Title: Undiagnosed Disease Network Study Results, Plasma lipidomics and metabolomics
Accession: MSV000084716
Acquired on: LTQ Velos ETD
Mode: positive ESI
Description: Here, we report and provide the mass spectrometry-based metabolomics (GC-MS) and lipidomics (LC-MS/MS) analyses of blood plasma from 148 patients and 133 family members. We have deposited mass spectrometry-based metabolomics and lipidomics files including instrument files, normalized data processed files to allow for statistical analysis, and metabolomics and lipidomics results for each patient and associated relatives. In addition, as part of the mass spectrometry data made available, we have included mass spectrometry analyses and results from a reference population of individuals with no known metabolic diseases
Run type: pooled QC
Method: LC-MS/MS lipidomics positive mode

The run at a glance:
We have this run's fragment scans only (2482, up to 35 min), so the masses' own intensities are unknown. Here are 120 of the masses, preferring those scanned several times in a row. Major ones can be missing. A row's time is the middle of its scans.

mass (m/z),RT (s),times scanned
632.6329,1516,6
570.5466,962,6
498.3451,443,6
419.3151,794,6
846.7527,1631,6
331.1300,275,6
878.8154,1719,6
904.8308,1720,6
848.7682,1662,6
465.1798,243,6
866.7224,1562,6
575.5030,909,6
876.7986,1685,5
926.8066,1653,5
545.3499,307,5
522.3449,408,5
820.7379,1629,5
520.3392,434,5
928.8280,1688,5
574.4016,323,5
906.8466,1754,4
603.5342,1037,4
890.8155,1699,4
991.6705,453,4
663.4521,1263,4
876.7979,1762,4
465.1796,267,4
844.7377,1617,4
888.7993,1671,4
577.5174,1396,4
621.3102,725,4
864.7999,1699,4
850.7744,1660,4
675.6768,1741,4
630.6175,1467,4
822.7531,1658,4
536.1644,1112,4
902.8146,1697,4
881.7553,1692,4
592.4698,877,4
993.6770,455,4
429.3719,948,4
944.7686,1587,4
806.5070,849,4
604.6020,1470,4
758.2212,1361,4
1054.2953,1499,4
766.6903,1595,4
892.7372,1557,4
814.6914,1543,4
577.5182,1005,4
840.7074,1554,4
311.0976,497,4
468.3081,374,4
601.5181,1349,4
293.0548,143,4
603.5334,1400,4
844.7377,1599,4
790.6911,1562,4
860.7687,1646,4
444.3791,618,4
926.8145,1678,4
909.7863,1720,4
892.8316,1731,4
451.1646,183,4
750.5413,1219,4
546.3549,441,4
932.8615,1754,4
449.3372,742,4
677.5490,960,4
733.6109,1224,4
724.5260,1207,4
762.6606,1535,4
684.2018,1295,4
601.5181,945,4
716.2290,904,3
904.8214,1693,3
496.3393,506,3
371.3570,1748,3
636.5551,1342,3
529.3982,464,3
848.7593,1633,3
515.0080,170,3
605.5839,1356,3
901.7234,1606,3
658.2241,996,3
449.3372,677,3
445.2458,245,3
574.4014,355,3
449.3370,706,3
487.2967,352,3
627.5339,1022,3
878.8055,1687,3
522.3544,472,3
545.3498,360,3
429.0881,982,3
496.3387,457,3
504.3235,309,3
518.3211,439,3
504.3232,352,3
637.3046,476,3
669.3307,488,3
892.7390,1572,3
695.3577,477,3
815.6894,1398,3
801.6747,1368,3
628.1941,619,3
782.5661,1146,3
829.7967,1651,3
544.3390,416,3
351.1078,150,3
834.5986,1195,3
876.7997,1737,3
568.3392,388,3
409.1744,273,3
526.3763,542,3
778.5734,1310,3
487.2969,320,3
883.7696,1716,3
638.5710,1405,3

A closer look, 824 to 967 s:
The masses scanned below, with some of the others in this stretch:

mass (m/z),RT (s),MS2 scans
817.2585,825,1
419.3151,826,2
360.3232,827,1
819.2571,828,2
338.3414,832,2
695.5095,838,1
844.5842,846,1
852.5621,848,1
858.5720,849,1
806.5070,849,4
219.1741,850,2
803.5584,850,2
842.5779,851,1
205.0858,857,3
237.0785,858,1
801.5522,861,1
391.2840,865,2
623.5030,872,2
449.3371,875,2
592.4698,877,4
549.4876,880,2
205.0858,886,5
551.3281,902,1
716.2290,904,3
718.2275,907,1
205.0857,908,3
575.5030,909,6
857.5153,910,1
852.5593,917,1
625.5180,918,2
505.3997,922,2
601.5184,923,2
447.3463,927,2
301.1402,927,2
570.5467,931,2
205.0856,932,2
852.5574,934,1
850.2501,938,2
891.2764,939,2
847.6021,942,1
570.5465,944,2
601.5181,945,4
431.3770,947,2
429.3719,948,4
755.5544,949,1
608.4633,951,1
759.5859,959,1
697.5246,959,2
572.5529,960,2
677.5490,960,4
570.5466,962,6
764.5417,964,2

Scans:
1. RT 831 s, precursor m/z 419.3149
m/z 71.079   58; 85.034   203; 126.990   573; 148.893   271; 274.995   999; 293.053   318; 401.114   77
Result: The ion is C26H43O4+. This scan alone may not settle the call. Much of the strong signal is not assigned to this ion.

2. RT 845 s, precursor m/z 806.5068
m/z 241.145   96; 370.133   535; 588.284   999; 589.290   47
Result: C48H69N3NaO6+; most likely C48H69N3O6 as [M+Na]+. No structure assigned. Class: Benzene and substituted derivatives. This scan alone may not settle the call.

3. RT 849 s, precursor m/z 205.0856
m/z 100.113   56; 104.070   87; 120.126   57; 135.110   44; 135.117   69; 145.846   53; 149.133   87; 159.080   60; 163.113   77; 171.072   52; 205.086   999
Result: Precursor loses CH2O2 to 159.080. Ion formula probably C12H13O3+. This scan alone may not settle the call.

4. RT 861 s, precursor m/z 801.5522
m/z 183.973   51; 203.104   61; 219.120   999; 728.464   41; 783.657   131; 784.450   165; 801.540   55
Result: Ion formula probably C48H73N4O6+. Another ion of the same compound would help confirm this.

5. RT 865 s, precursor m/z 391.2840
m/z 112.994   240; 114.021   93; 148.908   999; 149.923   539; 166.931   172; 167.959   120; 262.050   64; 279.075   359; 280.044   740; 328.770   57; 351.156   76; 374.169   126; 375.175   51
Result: Ion formula probably C24H39O4+. This scan alone may not settle the call. Much of the strong signal is not assigned to this ion.

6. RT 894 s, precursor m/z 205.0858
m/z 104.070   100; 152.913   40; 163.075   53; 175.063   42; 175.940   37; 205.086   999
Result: Precursor loses C2H2O to 163.075. Ion formula probably C12H13O3+. This scan alone may not settle the call.

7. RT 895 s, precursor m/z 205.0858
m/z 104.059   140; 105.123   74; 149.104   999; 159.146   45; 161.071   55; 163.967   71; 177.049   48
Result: The ion is C12H13O3+. This scan alone may not settle the call. Much of the strong signal is not assigned to this ion.

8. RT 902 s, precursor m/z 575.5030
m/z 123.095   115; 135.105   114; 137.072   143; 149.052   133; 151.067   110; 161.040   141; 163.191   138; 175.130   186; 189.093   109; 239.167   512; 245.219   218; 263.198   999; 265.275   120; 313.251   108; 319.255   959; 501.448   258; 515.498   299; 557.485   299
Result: The ion is C37H67O4+. This scan alone may not settle the call. Much of the strong signal is not assigned to this ion.

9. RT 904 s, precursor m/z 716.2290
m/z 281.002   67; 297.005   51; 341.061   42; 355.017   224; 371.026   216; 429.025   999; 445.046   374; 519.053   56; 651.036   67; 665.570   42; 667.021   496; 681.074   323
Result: Reads as siloxane background ion. This scan alone may not settle the call.

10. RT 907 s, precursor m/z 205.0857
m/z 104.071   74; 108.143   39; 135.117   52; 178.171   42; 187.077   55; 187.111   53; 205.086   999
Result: Precursor loses H2O to 187.077. The ion is C12H13O3+. This scan alone may not settle the call.

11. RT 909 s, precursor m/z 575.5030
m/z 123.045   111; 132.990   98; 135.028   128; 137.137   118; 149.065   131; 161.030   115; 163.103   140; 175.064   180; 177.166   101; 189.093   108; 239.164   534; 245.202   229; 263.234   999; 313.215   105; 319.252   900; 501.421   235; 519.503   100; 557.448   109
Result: Ion formula probably C37H67O4+. Much of the strong signal is not assigned to this ion.

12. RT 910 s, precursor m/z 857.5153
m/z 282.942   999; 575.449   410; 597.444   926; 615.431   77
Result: The ion is C43H79NaO13P+. This scan alone may not settle the call.

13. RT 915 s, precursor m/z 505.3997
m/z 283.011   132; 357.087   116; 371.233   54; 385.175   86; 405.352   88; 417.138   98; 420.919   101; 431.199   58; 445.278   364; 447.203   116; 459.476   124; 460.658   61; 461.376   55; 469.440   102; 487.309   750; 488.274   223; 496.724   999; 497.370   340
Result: Ion formula probably C30H53N2O4+. This scan alone may not settle the call. Much of the strong signal is not assigned to this ion.

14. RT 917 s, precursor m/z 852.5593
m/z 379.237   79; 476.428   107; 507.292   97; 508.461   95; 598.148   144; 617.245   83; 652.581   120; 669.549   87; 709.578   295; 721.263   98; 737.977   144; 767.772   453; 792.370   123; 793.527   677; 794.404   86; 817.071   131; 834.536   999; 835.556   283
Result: Ion formula probably C43H83NO13P+. Another ion of the same compound would help confirm this.

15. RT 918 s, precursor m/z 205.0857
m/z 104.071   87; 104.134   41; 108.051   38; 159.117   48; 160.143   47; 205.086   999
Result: Ion formula probably C12H13O3+.

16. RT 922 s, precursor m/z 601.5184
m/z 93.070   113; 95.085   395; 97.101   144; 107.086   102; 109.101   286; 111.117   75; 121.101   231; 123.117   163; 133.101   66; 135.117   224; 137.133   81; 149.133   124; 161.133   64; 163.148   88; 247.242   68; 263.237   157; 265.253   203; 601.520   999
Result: Peaks explained: 265.253 C18H33O+, 135.117 C10H15+, 123.117 C9H15+, 121.101 C9H13+, 109.101 C8H13+, 95.085 C7H11+. C39H69O4+; most likely C39H70O5 as [M+H-H2O]+. No structure assigned.

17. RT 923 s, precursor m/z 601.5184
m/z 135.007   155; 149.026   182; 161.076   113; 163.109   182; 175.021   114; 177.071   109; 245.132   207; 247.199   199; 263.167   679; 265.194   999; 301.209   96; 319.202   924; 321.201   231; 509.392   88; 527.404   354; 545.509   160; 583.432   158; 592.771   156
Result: Ion formula probably C39H69O4+. This scan alone may not settle the call.

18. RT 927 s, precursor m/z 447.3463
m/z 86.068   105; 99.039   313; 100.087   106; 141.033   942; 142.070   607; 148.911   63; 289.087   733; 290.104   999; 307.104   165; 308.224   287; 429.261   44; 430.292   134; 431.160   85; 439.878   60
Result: Ion formula probably C28H47O4+. Much of the strong signal is not assigned to this ion.

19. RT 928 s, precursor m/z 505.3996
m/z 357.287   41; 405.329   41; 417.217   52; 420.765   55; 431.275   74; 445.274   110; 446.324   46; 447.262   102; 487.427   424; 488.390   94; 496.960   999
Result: Ion formula probably C30H53N2O4+. This scan alone may not settle the call. Much of the strong signal is not assigned to this ion.

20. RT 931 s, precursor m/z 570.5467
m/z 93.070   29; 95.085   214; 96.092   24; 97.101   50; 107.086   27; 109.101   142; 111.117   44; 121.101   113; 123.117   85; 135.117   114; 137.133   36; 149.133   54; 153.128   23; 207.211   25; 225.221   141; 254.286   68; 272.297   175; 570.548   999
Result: Small ions: 135.117 C10H15+, 123.117 C9H15+, 121.101 C9H13+, 109.101 C8H13+, 95.085 C7H11+. No formula scored well. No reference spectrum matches.

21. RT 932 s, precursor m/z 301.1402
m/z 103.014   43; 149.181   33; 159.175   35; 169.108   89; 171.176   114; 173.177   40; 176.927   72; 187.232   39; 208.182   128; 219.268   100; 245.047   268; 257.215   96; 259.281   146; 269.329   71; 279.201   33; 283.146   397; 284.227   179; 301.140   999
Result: The ion is C16H22NaO4+. Another ion of the same compound would help confirm this.

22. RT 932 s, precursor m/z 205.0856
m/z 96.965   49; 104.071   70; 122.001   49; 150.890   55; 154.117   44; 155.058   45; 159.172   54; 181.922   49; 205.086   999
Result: Ion formula probably C12H13O3+.

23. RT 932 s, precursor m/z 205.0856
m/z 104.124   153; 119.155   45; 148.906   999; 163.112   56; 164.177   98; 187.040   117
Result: The ion is C12H13O3+. This scan alone may not settle the call. Much of the strong signal is not assigned to this ion.

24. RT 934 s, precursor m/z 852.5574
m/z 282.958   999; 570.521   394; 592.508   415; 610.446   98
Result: Ion formula probably C43H83NO13P+. Another ion of the same compound would help confirm this.

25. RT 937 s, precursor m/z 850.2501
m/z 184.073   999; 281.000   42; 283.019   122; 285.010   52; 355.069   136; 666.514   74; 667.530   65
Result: Reads as siloxane background ion. This scan alone may not settle the call.

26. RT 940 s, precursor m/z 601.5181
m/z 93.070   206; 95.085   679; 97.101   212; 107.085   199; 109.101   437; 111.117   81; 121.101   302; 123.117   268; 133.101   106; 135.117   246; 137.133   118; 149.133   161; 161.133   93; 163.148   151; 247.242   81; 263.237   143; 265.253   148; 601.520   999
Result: Fragment formulas: 121.101 C9H13+, 109.101 C8H13+, 95.085 C7H11+. C39H69O4+; most likely C39H70O5 as [M+H-H2O]+. No structure assigned.

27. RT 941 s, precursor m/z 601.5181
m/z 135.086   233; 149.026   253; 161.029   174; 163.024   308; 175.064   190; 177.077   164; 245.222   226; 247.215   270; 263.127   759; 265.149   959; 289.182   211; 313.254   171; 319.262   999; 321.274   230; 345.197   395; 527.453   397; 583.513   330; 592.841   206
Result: Fragment formulas: 319.262 C21H35O2+, 263.127 C15H19O4+. Ion formula probably C39H69O4+. Much of the strong signal is not assigned to this ion.

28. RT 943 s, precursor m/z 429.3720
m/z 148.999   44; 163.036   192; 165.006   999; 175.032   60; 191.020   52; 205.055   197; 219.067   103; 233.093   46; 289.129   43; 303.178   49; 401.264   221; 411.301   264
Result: The ion is C29H49O2+. This scan alone may not settle the call. Much of the strong signal is not assigned to this ion.

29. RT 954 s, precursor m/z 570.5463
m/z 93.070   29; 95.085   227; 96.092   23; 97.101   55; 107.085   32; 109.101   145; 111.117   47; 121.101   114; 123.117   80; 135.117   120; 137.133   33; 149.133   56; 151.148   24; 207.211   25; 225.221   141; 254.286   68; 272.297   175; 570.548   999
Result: Small ions: 135.117 C10H15+, 123.117 C9H15+, 121.101 C9H13+, 109.101 C8H13+, 95.085 C7H11+. No formula scored well. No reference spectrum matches.

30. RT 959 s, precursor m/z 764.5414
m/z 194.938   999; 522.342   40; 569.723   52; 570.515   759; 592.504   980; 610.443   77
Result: Ion formula probably C40H79NO10P+. This scan alone may not settle the call.

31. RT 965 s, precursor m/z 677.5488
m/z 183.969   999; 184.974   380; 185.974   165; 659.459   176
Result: Reads as inorganic or metal-containing ion.

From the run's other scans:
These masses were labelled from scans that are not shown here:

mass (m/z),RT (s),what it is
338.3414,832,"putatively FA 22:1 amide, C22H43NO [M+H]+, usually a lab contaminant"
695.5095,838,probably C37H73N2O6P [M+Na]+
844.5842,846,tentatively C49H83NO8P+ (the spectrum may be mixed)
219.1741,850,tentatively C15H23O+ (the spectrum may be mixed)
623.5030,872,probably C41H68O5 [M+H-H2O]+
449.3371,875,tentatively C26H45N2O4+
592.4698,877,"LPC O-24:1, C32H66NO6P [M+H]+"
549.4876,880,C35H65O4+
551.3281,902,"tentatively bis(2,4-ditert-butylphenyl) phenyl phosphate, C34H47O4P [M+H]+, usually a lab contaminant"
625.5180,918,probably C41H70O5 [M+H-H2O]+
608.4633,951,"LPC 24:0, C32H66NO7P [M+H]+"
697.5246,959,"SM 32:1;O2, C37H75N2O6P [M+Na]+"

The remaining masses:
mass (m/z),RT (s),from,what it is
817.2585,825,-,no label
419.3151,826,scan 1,probably C26H43O4+ (the spectrum may be mixed)
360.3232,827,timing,"probably [M+Na]+ of the molecule that gives 338.3414 (putatively FA 22:1 amide), usually a lab contaminant"
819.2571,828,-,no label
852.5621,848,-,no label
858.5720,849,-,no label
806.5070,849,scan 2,probably C48H69N3O6 [M+Na]+
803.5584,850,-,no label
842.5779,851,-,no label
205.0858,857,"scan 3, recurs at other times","tentatively C12H13O3+ (perhaps background, or a peak's tail)"
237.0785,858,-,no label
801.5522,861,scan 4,tentatively C48H73N4O6+
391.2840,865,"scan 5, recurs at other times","tentatively C24H39O4+ (the spectrum may be mixed) (perhaps background, or a peak's tail)"
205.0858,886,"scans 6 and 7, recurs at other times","tentatively C12H13O3+ (perhaps background, or a peak's tail)"
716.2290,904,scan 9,probably a siloxane background ion
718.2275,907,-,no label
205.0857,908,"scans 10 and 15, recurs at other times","probably C12H13O3+ (perhaps background, or a peak's tail)"
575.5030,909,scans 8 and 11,probably C37H67O4+ (the spectrum may be mixed)
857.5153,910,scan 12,probably C43H79NaO13P+
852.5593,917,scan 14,tentatively C43H83NO13P+
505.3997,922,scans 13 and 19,tentatively C30H53N2O4+ (the spectrum may be mixed)
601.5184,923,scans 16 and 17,probably C39H70O5 [M+H-H2O]+
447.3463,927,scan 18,tentatively C28H47O4+ (the spectrum may be mixed)
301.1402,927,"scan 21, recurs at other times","probably C16H22NaO4+ (perhaps background, or a peak's tail)"
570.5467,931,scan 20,no label
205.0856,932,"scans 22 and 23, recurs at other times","tentatively C12H13O3+ (perhaps background, or a peak's tail)"
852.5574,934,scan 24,tentatively C43H83NO13P+
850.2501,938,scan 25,probably a siloxane background ion
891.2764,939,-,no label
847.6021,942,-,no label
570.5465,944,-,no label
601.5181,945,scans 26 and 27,probably C39H70O5 [M+H-H2O]+
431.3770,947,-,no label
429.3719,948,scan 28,probably C29H49O2+ (the spectrum may be mixed)
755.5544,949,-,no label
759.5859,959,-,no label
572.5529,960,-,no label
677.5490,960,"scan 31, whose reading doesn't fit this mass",no label
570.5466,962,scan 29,no label
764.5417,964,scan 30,tentatively C40H79NO10P+

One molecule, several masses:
- At 832 s, 2 masses probably come from one molecule, putatively FA 22:1 amide (C22H43NO), usually a lab contaminant: 338.3414 [M+H]+ and 360.3232 [M+Na]+.